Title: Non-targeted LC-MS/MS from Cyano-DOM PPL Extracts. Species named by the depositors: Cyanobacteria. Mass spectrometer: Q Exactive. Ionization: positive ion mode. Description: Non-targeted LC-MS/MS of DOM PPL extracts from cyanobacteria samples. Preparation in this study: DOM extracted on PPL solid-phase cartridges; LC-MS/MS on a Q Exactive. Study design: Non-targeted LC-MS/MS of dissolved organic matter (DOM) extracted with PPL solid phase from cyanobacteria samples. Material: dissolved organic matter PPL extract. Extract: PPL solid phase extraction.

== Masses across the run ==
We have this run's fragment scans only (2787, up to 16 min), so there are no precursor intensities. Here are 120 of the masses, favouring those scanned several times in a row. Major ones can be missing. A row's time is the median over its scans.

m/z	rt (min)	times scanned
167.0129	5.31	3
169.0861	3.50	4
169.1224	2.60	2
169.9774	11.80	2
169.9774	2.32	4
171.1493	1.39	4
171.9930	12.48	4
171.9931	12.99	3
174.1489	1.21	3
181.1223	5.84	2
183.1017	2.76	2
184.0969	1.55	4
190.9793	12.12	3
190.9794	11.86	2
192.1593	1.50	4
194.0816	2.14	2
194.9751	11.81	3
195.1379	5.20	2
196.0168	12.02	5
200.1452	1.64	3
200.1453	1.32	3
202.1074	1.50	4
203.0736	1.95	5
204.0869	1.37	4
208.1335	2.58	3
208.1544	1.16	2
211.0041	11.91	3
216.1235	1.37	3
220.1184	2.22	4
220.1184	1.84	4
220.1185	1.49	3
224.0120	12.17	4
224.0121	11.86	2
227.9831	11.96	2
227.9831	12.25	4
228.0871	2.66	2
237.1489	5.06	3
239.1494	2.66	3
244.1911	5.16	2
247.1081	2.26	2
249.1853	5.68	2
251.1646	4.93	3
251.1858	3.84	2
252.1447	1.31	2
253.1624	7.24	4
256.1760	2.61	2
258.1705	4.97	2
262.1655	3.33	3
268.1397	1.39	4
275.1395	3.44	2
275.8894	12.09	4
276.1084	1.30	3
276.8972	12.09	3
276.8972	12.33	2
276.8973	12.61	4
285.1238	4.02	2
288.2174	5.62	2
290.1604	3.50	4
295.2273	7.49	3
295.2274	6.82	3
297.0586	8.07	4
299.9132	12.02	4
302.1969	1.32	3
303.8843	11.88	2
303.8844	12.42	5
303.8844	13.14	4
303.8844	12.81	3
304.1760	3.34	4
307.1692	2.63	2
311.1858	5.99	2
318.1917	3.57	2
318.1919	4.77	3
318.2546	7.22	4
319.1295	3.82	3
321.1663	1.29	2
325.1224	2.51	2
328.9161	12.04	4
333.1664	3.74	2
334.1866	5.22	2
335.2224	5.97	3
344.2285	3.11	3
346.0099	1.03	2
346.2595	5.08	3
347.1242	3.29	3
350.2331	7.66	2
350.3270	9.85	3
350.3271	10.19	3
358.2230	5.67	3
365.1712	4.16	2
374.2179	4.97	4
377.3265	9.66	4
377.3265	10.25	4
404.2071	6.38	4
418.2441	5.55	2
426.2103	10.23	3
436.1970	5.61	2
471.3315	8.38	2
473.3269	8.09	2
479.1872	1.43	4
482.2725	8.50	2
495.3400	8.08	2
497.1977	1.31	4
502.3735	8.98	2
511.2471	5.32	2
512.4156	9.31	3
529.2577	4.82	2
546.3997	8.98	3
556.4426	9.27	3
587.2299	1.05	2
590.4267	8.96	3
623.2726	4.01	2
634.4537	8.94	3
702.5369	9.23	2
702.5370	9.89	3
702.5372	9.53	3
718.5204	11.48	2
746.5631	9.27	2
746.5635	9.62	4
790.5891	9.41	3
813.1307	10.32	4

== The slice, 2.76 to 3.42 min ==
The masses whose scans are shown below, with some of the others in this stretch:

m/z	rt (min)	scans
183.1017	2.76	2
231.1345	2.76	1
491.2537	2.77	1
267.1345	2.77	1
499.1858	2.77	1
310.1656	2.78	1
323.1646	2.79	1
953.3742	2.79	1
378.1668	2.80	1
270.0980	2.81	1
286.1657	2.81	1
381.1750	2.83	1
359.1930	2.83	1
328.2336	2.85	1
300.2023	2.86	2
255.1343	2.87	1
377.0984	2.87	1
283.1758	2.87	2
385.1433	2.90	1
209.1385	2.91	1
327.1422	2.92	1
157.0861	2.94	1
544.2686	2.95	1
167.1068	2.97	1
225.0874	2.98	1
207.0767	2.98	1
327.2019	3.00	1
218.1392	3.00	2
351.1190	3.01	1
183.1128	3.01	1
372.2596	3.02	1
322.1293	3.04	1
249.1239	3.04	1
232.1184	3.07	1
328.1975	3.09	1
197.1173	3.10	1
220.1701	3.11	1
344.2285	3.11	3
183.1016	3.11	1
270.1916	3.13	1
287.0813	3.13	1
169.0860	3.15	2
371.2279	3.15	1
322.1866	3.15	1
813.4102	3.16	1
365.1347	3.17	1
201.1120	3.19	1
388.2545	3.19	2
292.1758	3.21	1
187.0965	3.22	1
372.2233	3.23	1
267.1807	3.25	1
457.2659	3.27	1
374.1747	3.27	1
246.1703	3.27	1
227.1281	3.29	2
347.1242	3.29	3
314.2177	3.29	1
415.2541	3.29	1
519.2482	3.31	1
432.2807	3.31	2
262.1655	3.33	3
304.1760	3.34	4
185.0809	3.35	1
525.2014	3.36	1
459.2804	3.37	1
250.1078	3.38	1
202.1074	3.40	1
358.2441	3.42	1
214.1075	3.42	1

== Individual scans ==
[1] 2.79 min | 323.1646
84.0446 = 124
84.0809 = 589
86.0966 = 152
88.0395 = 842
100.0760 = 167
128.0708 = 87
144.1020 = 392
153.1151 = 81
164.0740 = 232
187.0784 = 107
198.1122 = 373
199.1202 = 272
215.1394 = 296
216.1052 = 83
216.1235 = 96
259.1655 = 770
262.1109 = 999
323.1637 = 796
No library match. Tentative formulas, best first: C13H27N2O5S+ 0.71. Top candidate: [M+H]+ of C13H26N2O5S. Assuming C13H27N2O5S+: assigned ions: 262.1109 C11H20NO4S+, 259.1655 C12H23N2O4+, 216.1235 C10H18NO4+, 216.1052 C10H18NO2S+, 215.1394 C10H19N2O3+, 198.1122 C10H16NO3+, 187.0784 C9H15O2S+, 164.0740 C6H14NO2S+, 144.1020 C7H14NO2+, 128.0708 C6H10NO2+, 100.0760 C5H10NO+, 88.0395 C3H6NO2+, 86.0966 C5H12N+, 84.0809 C5H10N+, 84.0446 C4H6NO+.

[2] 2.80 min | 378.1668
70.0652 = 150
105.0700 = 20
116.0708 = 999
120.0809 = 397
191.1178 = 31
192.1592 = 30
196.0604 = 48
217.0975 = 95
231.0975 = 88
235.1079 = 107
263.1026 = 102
Tentatively Phe-Asp-Pro, NC(Cc1ccccc1)C(=O)NC(CC(=O)O)C(=O)N1CCCC1C(=O)O or a related isomer (C18H23N3O6, [M+H]+). (p = 0.52). Likely class: Carboxylic acids and derivatives.
Annotated peaks:
- 263.1026 = C13H15N2O4+
- 235.1079 = C12H15N2O3+
- 231.0975 = C9H15N2O5+
- 217.0975 = C12H13N2O2+
- 196.0604 = C9H10NO4+
- 120.0809 = C8H10N+
- 116.0708 = C5H10NO2+
- 70.0652 = C4H8N+

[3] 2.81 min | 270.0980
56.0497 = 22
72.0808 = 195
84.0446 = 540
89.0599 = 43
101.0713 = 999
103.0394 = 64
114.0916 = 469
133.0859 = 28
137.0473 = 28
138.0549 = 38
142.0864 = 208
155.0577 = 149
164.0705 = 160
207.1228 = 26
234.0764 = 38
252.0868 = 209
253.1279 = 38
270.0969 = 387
C12H16NO6+; most likely C12H15NO6 as [M+H]+. No structure assigned. (p = 0.81).
Annotated peaks:
- 270.0969 = precursor
- 252.0868 = C12H14NO5+ (loss of H2O)
- 164.0705 = C9H10NO2+
- 155.0577 = C7H9NO3+•
- 142.0864 = C7H12NO2+
- 114.0916 = C6H12NO+
- 103.0394 = C4H7O3+
- 89.0599 = C4H9O2+
- 84.0446 = C4H6NO+
- 72.0808 = C4H10N+

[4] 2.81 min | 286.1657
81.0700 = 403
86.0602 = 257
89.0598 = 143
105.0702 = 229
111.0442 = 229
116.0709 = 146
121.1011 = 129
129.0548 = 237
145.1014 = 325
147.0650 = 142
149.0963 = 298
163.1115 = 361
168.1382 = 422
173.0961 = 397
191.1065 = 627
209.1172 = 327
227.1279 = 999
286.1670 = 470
Best ion formula, uncertain: C14H24NO5+. (p = 0.77).
Annotated peaks:
- 286.1670 = precursor
- 227.1279 = C12H19O4+ (loss of C2H5NO)
- 209.1172 = C12H17O3+ (loss of C2H7NO2)
- 191.1065 = C12H15O2+
- 173.0961 = C12H13O+
- 168.1382 = C10H18NO+
- 163.1115 = C11H15O+
- 149.0963 = C10H13O+
- 147.0650 = C6H11O4+
- 145.1014 = C11H13+
- 129.0548 = C6H9O3+
- 121.1011 = C9H13+
- 111.0442 = C6H7O2+
- 105.0702 = C8H9+
- 89.0598 = C4H9O2+
- 81.0700 = C6H9+

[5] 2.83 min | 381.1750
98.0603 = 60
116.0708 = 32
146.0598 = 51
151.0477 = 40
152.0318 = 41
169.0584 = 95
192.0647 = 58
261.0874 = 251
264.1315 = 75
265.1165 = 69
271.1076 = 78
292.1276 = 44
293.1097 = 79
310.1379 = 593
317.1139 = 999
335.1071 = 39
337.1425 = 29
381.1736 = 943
Ion formula C15H26N4NaO6+; adduct and structure open. Another ion of the same compound would help confirm this.

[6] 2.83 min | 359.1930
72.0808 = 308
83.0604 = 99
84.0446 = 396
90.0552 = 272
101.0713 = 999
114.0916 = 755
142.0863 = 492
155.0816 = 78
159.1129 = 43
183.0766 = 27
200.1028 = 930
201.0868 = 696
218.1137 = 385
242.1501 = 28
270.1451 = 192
C15H27N4O6+; most likely C15H26N4O6 as [M+H]+. No structure assigned. (p = 1.00).
Chance of each structure for C15H26N4O6 [M+H]+:
- CC(=O)NC(C(=O)NC(CCC(N)=O)C(=O)NC(C)C(=O)O)C(C)C (in silico), p=13%
- none of these, p=87%
Annotated peaks:
- 270.1451 = C12H20N3O4+ (loss of C3H7NO2)
- 218.1137 = C8H16N3O4+
- 201.0868 = C8H13N2O4+
- 200.1028 = C8H14N3O3+
- 159.1129 = C7H15N2O2+
- 155.0816 = C7H11N2O2+
- 142.0863 = C7H12NO2+
- 114.0916 = C6H12NO+
- 101.0713 = C4H9N2O+
- 90.0552 = C3H8NO2+
- 84.0446 = C4H6NO+
- 83.0604 = C4H7N2+
- 72.0808 = C4H10N+

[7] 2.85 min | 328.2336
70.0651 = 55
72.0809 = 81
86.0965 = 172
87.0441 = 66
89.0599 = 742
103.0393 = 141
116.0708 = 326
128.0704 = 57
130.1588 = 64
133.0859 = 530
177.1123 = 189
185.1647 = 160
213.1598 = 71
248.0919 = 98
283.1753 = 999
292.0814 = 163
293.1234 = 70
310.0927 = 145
Best ion formula, uncertain: C14H34NO7+. (p = 0.89). Likely class: Organooxygen compounds.
Annotated peaks:
- 283.1753 = C12H27O7+ (loss of C2H7N)
- 177.1123 = C8H17O4+
- 133.0859 = C6H13O3+
- 103.0393 = C4H7O3+
- 89.0599 = C4H9O2+
- 87.0441 = C4H7O2+

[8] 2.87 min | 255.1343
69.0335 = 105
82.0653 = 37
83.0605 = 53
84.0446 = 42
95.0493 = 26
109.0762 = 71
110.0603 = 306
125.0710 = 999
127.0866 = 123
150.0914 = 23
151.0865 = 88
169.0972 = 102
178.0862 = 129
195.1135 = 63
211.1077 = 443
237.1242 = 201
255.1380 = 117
Ion formula C12H19N2O4+; adduct and structure open. (p = 0.97).
Annotated peaks:
- 237.1242 = C12H17N2O3+ (loss of H2O)
- 211.1077 = C10H15N2O3+ (loss of C2H4O)
- 195.1135 = C10H15N2O2+ (loss of C2H4O2)
- 178.0862 = C10H12NO2+ (loss of C2H7NO2)
- 169.0972 = C8H13N2O2+ (loss of C4H6O2)
- 151.0865 = C8H11N2O+
- 127.0866 = C6H11N2O+
- 125.0710 = C6H9N2O+
- 110.0603 = C6H8NO+
- 109.0762 = C6H9N2+
- 84.0446 = C4H6NO+
- 83.0605 = C4H7N2+
- 69.0335 = C4H5O+

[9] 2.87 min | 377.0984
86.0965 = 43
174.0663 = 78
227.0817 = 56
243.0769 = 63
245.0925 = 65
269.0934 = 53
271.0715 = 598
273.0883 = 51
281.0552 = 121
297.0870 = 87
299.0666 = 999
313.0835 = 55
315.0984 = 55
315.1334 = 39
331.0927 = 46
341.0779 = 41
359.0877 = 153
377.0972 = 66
Formula only (level 4): C17H16N2O8, [M+H]+.
Annotated peaks:
- 377.0972 = precursor
- 359.0877 = C17H15N2O7+ (loss of H2O)
- 341.0779 = C17H13N2O6+ (loss of 2 H2O)
- 331.0927 = C16H15N2O6+ (loss of CH2O2)
- 315.0984 = C16H15N2O5+ (loss of CH2O3)
- 313.0835 = C16H13N2O5+ (loss of CH2O2 + H2O)
- 299.0666 = C15H11N2O5+ (loss of C2H6O3)
- 297.0870 = C16H13N2O4+ (loss of CH4O4)
- 281.0552 = C15H9N2O4+
- 273.0883 = C14H13N2O4+
- 271.0715 = C14H11N2O4+
- 269.0934 = C15H13N2O3+
- 245.0925 = C13H13N2O3+
- 243.0769 = C13H11N2O3+
- 227.0817 = C13H11N2O2+

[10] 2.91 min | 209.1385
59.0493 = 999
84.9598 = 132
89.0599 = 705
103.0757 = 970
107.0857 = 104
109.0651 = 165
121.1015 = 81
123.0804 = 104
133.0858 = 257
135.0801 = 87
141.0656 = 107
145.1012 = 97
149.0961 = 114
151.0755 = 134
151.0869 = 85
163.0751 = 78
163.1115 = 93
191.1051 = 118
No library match. Tentative formulas, best first: C9H21O5+ 0.57. Top candidate: [M+H]+ of C9H20O5. Assuming C9H21O5+: assigned product ions: 133.0858 C6H13O3+, 123.0804 C8H11O+, 109.0651 C7H9O+, 107.0857 C8H11+, 103.0757 C5H11O2+, 89.0599 C4H9O2+, 59.0493 C3H7O+.

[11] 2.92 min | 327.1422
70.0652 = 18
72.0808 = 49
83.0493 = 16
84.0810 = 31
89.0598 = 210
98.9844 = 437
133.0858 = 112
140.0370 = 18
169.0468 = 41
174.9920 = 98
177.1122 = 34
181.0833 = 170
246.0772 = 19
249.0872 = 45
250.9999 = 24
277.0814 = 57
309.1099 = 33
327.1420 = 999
C14H24NaO7+; most likely C14H24O7 as [M+Na]+. No structure assigned. This scan alone may not settle the call. (p = 0.70).
Annotated peaks:
- 327.1420 = precursor
- 181.0833 = C8H14NaO3+
- 177.1122 = C8H17O4+
- 169.0468 = C6H10NaO4+
- 133.0858 = C6H13O3+
- 89.0598 = C4H9O2+

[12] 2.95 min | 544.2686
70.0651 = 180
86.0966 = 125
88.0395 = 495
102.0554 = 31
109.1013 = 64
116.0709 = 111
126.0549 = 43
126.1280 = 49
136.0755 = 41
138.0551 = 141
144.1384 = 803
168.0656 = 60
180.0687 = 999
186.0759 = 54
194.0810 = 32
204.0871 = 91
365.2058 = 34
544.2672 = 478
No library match. No formula scored well. By mass alone: 116.0709 C5H10NO2+, 109.1013 C8H13+, 88.0395 C3H6NO2+, 86.0966 C5H12N+, 70.0651 C4H8N+.

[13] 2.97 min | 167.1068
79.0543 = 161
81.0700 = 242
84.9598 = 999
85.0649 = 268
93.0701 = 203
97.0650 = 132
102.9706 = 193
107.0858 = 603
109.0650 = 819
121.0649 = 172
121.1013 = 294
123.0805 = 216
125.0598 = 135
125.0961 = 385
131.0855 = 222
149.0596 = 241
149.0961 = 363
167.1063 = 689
Ion formula C10H15O2+; adduct and structure open. (p = 1.00).
Annotated peaks:
- 167.1063 = precursor
- 149.0961 = C10H13O+ (loss of H2O)
- 131.0855 = C10H11+ (loss of 2 H2O)
- 125.0961 = C8H13O+ (loss of C2H2O)
- 125.0598 = C7H9O2+ (loss of C3H6)
- 123.0805 = C8H11O+ (loss of C2H4O)
- 121.1013 = C9H13+ (loss of CH2O2)
- 121.0649 = C8H9O+ (loss of C2H6O)
- 109.0650 = C7H9O+ (loss of C3H6O)
- 107.0858 = C8H11+ (loss of C2H4O2)
- 97.0650 = C6H9O+ (loss of C4H6O)
- 93.0701 = C7H9+ (loss of C3H6O2)
- 85.0649 = C5H9O+ (loss of C5H6O)
- 81.0700 = C6H9+ (loss of C4H6O2)
- 79.0543 = C6H7+ (loss of C4H8O2)

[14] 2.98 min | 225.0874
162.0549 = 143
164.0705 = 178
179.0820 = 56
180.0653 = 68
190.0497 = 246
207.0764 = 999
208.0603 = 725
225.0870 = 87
Ion formula C10H13N2O4+; adduct and structure open. (p = 1.00).
Annotated peaks:
- 225.0870 = precursor
- 208.0603 = C10H10NO4+ (loss of NH3)
- 207.0764 = C10H11N2O3+ (loss of H2O)
- 190.0497 = C10H8NO3+ (loss of H2O + NH3)
- 180.0653 = C9H10NO3+ (loss of CH3NO)
- 179.0820 = C9H11N2O2+ (loss of CH2O2)
- 164.0705 = C9H10NO2+ (loss of CH3NO2)
- 162.0549 = C9H8NO2+ (loss of CH5NO2)

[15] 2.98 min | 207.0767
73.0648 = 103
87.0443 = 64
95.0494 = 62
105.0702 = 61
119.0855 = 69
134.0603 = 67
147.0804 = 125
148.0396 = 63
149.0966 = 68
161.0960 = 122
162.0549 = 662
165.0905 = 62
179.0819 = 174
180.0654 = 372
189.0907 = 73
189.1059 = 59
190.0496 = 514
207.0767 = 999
Ion formula C10H11N2O3+; adduct and structure open. (p = 0.99).
Annotated peaks:
- 207.0767 = precursor
- 190.0496 = C10H8NO3+ (loss of NH3)
- 180.0654 = C9H10NO3+ (loss of HCN)
- 179.0819 = C9H11N2O2+ (loss of CO)
- 162.0549 = C9H8NO2+ (loss of CH3NO)
- 148.0396 = C8H6NO2+ (loss of C2H5NO)
- 134.0603 = C8H8NO+ (loss of C2H3NO2)
- 119.0855 = C9H11+ (loss of CN2O3)
- 105.0702 = C8H9+
- 95.0494 = C6H7O+
- 87.0443 = C4H7O2+

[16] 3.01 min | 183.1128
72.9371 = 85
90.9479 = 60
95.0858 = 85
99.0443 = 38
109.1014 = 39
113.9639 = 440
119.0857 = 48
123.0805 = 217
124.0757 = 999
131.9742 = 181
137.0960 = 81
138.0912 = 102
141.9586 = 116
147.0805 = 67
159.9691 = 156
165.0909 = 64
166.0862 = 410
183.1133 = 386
Likely inorganic or metal-containing ion. This scan alone may not settle the call. (p = 0.78)

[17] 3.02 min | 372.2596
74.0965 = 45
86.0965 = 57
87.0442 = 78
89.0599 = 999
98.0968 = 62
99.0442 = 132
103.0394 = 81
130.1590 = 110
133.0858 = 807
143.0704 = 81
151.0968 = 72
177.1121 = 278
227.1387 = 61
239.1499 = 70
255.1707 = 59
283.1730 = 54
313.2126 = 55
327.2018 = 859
C16H38NO8+; most likely C16H34O8 as [M+NH4]+. No structure assigned. (p = 0.83). Likely class: Organooxygen compounds.
Annotated peaks:
- 327.2018 = C14H31O8+ (loss of C2H7N)
- 239.1499 = C10H23O6+
- 177.1121 = C8H17O4+
- 151.0968 = C6H15O4+
- 143.0704 = C7H11O3+
- 133.0858 = C6H13O3+
- 103.0394 = C4H7O3+
- 99.0442 = C5H7O2+
- 89.0599 = C4H9O2+
- 87.0442 = C4H7O2+

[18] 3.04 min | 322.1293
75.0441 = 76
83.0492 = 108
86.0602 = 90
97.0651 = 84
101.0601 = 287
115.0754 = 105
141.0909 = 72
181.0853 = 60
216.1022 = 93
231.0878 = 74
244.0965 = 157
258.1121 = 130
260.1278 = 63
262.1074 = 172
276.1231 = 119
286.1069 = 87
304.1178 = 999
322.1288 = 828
C16H20NO6+; most likely C16H19NO6 as [M+H]+. No structure assigned. (p = 0.80).
Annotated peaks:
- 322.1288 = precursor
- 304.1178 = C16H18NO5+ (loss of H2O)
- 286.1069 = C16H16NO4+ (loss of 2 H2O)
- 276.1231 = C15H18NO4+ (loss of CH2O2)
- 262.1074 = C14H16NO4+ (loss of C2H4O2)
- 260.1278 = C15H18NO3+ (loss of CH2O3)
- 258.1121 = C15H16NO3+ (loss of CH2O2 + H2O)
- 244.0965 = C14H14NO3+ (loss of C2H6O3)
- 231.0878 = C10H15O6+ (loss of C6H5N)
- 216.1022 = C13H14NO2+
- 181.0853 = C10H13O3+
- 141.0909 = C8H13O2+
- 115.0754 = C6H11O2+
- 101.0601 = C5H9O2+
- 97.0651 = C6H9O+
- 86.0602 = C4H8NO+
- 83.0492 = C5H7O+
- 75.0441 = C3H7O2+

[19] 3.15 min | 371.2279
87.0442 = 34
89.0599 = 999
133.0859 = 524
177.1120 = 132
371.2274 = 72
Best structure, with high confidence: Octaethylene glycol, OCCOCCOCCOCCOCCOCCOCCOCCO (C16H34O9, [M+H]+). (p = 0.92). Likely class: Organooxygen compounds.
Chance of each structure for C16H34O9 [M+H]+:
- Octaethylene glycol, OCCOCCOCCOCCOCCOCCOCCOCCO, p=92%
- none of these, p=8%
Annotated peaks:
- 371.2274 = precursor
- 177.1120 = C8H17O4+
- 133.0859 = C6H13O3+
- 89.0599 = C4H9O2+

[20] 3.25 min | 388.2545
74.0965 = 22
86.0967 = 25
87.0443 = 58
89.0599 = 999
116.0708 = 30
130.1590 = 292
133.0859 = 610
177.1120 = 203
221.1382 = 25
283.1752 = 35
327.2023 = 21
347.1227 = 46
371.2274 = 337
Appears at about the same time as scan 19, and the two masses fit one molecule, C16H34O9, as [M+H]+ there and [M+NH4]+ here. That would make the ion C16H38NO9+.
Annotated peaks:
- 371.2274 = C16H35O9+ (loss of NH3)
- 177.1120 = C8H17O4+
- 133.0859 = C6H13O3+
- 89.0599 = C4H9O2+
- 87.0443 = C4H7O2+

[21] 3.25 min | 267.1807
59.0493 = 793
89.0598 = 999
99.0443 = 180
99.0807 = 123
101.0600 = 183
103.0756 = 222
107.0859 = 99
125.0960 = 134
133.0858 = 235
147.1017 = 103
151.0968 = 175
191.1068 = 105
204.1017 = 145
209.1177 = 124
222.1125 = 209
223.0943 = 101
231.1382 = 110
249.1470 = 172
C12H27O6+; most likely C12H26O6 as [M+H]+. No structure assigned. (p = 0.96). Likely class: Organooxygen compounds.
Annotated peaks:
- 151.0968 = C6H15O4+
- 147.1017 = C7H15O3+
- 133.0858 = C6H13O3+
- 125.0960 = C8H13O+
- 107.0859 = C8H11+
- 103.0756 = C5H11O2+
- 101.0600 = C5H9O2+
- 99.0807 = C6H11O+
- 99.0443 = C5H7O2+
- 89.0598 = C4H9O2+
- 59.0493 = C3H7O+

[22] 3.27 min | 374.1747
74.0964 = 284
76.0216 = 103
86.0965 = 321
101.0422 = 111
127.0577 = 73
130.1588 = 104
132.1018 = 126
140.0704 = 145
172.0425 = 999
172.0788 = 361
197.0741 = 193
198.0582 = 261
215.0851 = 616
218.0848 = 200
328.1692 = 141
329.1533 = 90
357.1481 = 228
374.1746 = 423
Ion formula C16H28N3O5S+; adduct and structure open. (p = 0.93). Likely class: Carboxylic acids and derivatives.
Annotated peaks:
- 374.1746 = precursor
- 357.1481 = C16H25N2O5S+ (loss of NH3)
- 329.1533 = C15H25N2O4S+ (loss of CH3NO)
- 328.1692 = C15H26N3O3S+ (loss of CH2O2)
- 218.0848 = C9H16NO3S+
- 215.0851 = C9H15N2O2S+
- 198.0582 = C9H12NO2S+
- 197.0741 = C9H13N2OS+
- 172.0788 = C8H14NOS+
- 172.0425 = C7H10NO2S+
- 140.0704 = C7H10NO2+
- 132.1018 = C6H14NO2+
- 130.1588 = C8H20N+
- 127.0577 = C7H11S+
- 101.0422 = C5H9S+
- 86.0965 = C5H12N+
- 76.0216 = C2H6NS+
- 74.0964 = C4H12N+

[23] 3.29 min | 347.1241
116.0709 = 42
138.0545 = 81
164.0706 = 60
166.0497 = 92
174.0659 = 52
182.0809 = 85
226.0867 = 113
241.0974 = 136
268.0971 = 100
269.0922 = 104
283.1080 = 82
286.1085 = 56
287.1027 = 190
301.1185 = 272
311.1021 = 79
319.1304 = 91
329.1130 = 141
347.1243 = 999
C17H19N2O6+; most likely C17H18N2O6 as [M+H]+. No structure assigned. (p = 0.78).
Annotated peaks:
- 347.1243 = precursor
- 329.1130 = C17H17N2O5+ (loss of H2O)
- 319.1304 = C16H19N2O5+ (loss of CO)
- 311.1021 = C17H15N2O4+ (loss of 2 H2O)
- 301.1185 = C16H17N2O4+ (loss of CH2O2)
- 287.1027 = C15H15N2O4+ (loss of C2H4O2)
- 286.1085 = C16H16NO4+ (loss of CH3NO2)
- 283.1080 = C16H15N2O3+ (loss of CH2O2 + H2O)
- 269.0922 = C15H13N2O3+ (loss of C2H6O3)
- 268.0971 = C16H14NO3+ (loss of CH5NO3)
- 241.0974 = C14H13N2O2+
- 226.0867 = C14H12NO2+
- 182.0809 = C9H12NO3+
- 166.0497 = C8H8NO3+
- 164.0706 = C9H10NO2+
- 138.0545 = C7H8NO2+
- 116.0709 = C5H10NO2+

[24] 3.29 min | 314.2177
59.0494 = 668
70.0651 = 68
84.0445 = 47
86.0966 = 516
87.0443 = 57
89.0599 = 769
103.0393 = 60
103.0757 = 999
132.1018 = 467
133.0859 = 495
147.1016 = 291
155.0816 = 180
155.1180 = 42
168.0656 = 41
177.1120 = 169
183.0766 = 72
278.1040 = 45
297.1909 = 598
Ion formula C13H32NO7+; adduct and structure open. (p = 1.00). Likely class: Organooxygen compounds.
Annotated peaks:
- 297.1909 = C13H29O7+ (loss of NH3)
- 147.1016 = C7H15O3+
- 133.0859 = C6H13O3+
- 103.0757 = C5H11O2+
- 103.0393 = C4H7O3+
- 89.0599 = C4H9O2+
- 87.0443 = C4H7O2+
- 59.0494 = C3H7O+

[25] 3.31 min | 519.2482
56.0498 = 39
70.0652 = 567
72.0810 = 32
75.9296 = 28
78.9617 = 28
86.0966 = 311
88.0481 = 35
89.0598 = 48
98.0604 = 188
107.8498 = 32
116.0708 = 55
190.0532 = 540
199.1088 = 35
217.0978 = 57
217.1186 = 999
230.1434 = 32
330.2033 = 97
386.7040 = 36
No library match. No formula scored well. By mass alone: 116.0708 C5H10NO2+, 98.0604 C5H8NO+, 86.0966 C5H12N+, 70.0652 C4H8N+.

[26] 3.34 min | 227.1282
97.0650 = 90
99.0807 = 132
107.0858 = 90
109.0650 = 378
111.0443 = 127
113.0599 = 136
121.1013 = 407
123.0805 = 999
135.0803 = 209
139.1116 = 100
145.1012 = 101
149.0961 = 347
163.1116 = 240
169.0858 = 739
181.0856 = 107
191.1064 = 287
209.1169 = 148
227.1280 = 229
Ion formula C12H19O4+; adduct and structure open. (p = 1.00).
Annotated peaks:
- 227.1280 = precursor
- 209.1169 = C12H17O3+ (loss of H2O)
- 191.1064 = C12H15O2+ (loss of 2 H2O)
- 181.0856 = C10H13O3+ (loss of C2H6O)
- 169.0858 = C9H13O3+ (loss of C3H6O)
- 163.1116 = C11H15O+ (loss of CH2O2 + H2O)
- 149.0961 = C10H13O+ (loss of C2H6O3)
- 145.1012 = C11H13+
- 139.1116 = C9H15O+ (loss of C3H4O3)
- 135.0803 = C9H11O+ (loss of C3H8O3)
- 123.0805 = C8H11O+
- 121.1013 = C9H13+
- 113.0599 = C6H9O2+
- 111.0443 = C6H7O2+
- 109.0650 = C7H9O+
- 107.0858 = C8H11+
- 99.0807 = C6H11O+
- 97.0650 = C6H9O+

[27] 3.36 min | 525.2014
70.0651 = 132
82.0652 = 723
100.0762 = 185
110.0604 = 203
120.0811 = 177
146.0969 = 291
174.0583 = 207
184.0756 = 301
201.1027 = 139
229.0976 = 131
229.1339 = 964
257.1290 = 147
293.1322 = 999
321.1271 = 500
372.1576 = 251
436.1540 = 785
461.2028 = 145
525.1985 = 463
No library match. Tentative formulas, best first: C23H33N4O8S+ 0.15. By mass alone: 146.0969 C10H12N+, 120.0811 C8H10N+, 110.0604 C6H8NO+, 100.0762 C5H10NO+, 82.0652 C5H8N+, 70.0651 C4H8N+.

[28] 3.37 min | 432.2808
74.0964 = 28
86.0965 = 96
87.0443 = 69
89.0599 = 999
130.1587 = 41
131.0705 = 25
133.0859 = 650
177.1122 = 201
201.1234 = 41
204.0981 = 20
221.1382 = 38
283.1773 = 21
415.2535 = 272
Ion formula C18H42NO10+; adduct and structure open. (p = 1.00). Likely class: Organooxygen compounds.
Annotated peaks:
- 415.2535 = C18H39O10+ (loss of NH3)
- 177.1122 = C8H17O4+
- 133.0859 = C6H13O3+
- 89.0599 = C4H9O2+
- 87.0443 = C4H7O2+

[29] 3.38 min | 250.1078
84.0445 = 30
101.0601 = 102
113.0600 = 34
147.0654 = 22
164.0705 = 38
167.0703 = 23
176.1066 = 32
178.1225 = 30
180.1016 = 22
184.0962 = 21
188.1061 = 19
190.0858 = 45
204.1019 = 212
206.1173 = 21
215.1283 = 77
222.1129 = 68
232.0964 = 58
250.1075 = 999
Ion formula C13H16NO4+; adduct and structure open. (p = 0.99).
Annotated peaks:
- 250.1075 = precursor
- 232.0964 = C13H14NO3+ (loss of H2O)
- 222.1129 = C12H16NO3+ (loss of CO)
- 206.1173 = C12H16NO2+ (loss of CO2)
- 204.1019 = C12H14NO2+ (loss of CH2O2)
- 190.0858 = C11H12NO2+ (loss of C2H4O2)
- 188.1061 = C12H14NO+ (loss of CH2O3)
- 184.0962 = C9H14NO3+ (loss of C4H2O)
- 180.1016 = C10H14NO2+ (loss of C3H2O2)
- 178.1225 = C11H16NO+ (loss of C2O3)
- 176.1066 = C11H14NO+ (loss of C2H2O3)
- 167.0703 = C9H11O3+ (loss of C4H5NO)
- 164.0705 = C9H10NO2+ (loss of C4H6O2)
- 147.0654 = C6H11O4+
- 113.0600 = C6H9O2+
- 101.0601 = C5H9O2+
- 84.0445 = C4H6NO+

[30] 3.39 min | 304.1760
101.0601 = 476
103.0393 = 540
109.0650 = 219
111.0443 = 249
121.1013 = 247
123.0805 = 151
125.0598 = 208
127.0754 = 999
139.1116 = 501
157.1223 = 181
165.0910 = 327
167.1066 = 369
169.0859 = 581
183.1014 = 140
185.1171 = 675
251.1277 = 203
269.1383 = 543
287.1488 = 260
C14H26NO6+; most likely C14H22O6 as [M+NH4]+. No structure assigned. (p = 0.99).
Annotated peaks:
- 287.1488 = C14H23O6+ (loss of NH3)
- 269.1383 = C14H21O5+ (loss of H2O + NH3)
- 251.1277 = C14H19O4+ (loss of 2 H2O + NH3)
- 185.1171 = C10H17O3+
- 183.1014 = C10H15O3+
- 169.0859 = C9H13O3+
- 167.1066 = C10H15O2+
- 165.0910 = C10H13O2+
- 157.1223 = C9H17O2+
- 139.1116 = C9H15O+
- 127.0754 = C7H11O2+
- 125.0598 = C7H9O2+
- 123.0805 = C8H11O+
- 121.1013 = C9H13+
- 111.0443 = C6H7O2+
- 109.0650 = C7H9O+
- 103.0393 = C4H7O3+
- 101.0601 = C5H9O2+

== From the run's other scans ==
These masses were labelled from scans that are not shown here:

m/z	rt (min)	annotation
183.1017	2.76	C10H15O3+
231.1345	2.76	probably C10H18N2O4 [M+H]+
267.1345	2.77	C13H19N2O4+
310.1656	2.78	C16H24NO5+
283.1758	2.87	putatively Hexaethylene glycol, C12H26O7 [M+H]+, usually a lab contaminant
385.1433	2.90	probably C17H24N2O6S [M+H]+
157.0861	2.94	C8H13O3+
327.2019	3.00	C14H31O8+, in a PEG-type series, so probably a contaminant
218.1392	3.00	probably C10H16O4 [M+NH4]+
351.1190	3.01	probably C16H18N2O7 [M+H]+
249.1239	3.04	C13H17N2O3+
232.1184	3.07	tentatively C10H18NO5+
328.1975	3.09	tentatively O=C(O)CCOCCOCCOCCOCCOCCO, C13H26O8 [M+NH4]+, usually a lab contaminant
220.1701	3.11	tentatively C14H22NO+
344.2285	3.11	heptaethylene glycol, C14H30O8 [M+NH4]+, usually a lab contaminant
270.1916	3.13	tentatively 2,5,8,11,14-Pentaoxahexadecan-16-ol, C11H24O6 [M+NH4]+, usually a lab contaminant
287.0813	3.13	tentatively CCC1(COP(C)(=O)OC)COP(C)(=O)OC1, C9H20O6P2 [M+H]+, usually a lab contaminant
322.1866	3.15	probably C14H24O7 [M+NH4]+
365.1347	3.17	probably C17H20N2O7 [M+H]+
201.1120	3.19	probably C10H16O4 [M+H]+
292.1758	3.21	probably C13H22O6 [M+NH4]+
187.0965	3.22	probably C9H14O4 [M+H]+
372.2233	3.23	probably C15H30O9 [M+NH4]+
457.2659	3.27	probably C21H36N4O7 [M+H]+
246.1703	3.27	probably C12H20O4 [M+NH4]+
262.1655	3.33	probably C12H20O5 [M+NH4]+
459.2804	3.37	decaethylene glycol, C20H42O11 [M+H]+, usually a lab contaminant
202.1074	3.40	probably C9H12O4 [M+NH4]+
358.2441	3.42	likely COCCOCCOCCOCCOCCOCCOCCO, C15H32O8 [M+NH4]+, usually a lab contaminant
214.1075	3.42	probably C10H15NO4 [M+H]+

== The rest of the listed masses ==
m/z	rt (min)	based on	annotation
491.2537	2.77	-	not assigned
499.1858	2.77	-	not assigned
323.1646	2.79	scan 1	not assigned
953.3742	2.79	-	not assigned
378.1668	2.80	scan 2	tentatively Phe-Asp-Pro or an isomer, C18H23N3O6 [M+H]+
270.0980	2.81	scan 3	probably C12H15NO6 [M+H]+
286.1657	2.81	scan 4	tentatively C14H24NO5+
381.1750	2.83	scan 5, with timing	probably [M+Na]+ of the molecule that gives 359.1930 (C15H26N4O6)
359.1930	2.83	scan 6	probably C15H26N4O6 [M+H]+
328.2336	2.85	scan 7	tentatively C14H34NO7+
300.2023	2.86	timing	probably [M+NH4]+ of the molecule that gives 283.1758 (putatively Hexaethylene glycol), usually a lab contaminant
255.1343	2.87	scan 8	C12H19N2O4+
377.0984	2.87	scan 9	probably C17H16N2O8 [M+H]+
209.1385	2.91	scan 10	not assigned
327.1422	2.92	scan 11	probably C14H24O7 [M+Na]+
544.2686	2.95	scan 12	not assigned
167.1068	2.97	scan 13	C10H15O2+
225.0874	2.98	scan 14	C10H13N2O4+
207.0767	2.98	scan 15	C10H11N2O3+
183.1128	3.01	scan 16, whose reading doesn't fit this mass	not assigned
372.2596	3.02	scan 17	probably C16H34O8 [M+NH4]+
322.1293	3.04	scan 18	probably C16H19NO6 [M+H]+
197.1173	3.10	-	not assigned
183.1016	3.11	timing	probably [M+H-H2O]+ of the molecule that gives 201.1120 (C10H16O4)
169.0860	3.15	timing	probably [M+H-H2O]+ of the molecule that gives 187.0965 (C9H14O4)
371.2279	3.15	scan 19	Octaethylene glycol, C16H34O9 [M+H]+, usually a lab contaminant
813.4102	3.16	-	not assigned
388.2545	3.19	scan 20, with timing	probably [M+NH4]+ of the molecule that gives 371.2279 (Octaethylene glycol), usually a lab contaminant
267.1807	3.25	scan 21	probably C12H26O6 [M+H]+
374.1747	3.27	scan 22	C16H28N3O5S+
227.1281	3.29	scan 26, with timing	probably [M+H-H2O]+ of the molecule that gives 262.1655 (C12H20O5)
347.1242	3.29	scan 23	probably C17H18N2O6 [M+H]+
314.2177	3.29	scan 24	C13H32NO7+
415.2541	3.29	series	probably a PEG-type polymer or detergent, one of a series 44.026 Da apart in neutral mass
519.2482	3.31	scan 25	not assigned
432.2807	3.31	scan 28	C18H42NO10+, in a PEG-type series, so probably a contaminant
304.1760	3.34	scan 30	probably C14H22O6 [M+NH4]+
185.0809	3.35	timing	probably [M+H]+ of the molecule that gives 202.1074 (C9H12O4)
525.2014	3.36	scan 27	not assigned
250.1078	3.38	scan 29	C13H16NO4+

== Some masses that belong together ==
- At 2.83 min, 2 masses probably come from one molecule, C15H26N4O6: 359.1930 [M+H]+ and 381.1750 [M+Na]+.
- At 2.87 min, 2 masses probably come from one molecule, putatively Hexaethylene glycol (C12H26O7), usually a lab contaminant: 283.1758 [M+H]+ and 300.2023 [M+NH4]+.
- At 3.15 min, 2 masses probably come from one molecule, Octaethylene glycol (C16H34O9), usually a lab contaminant: 371.2279 [M+H]+ and 388.2545 [M+NH4]+.
- At 3.19 min, 2 masses probably come from one molecule, C10H16O4: 201.1120 [M+H]+ and 183.1016 [M+H-H2O]+.
- At 3.22 min, 2 masses probably come from one molecule, C9H14O4: 187.0965 [M+H]+ and 169.0860 [M+H-H2O]+.
- At 3.33 min, 2 masses probably come from one molecule, C12H20O5: 262.1655 [M+NH4]+ and 227.1281 [M+H-H2O]+.
- At 3.40 min, 2 masses probably come from one molecule, C9H12O4: 202.1074 [M+NH4]+ and 185.0809 [M+H]+.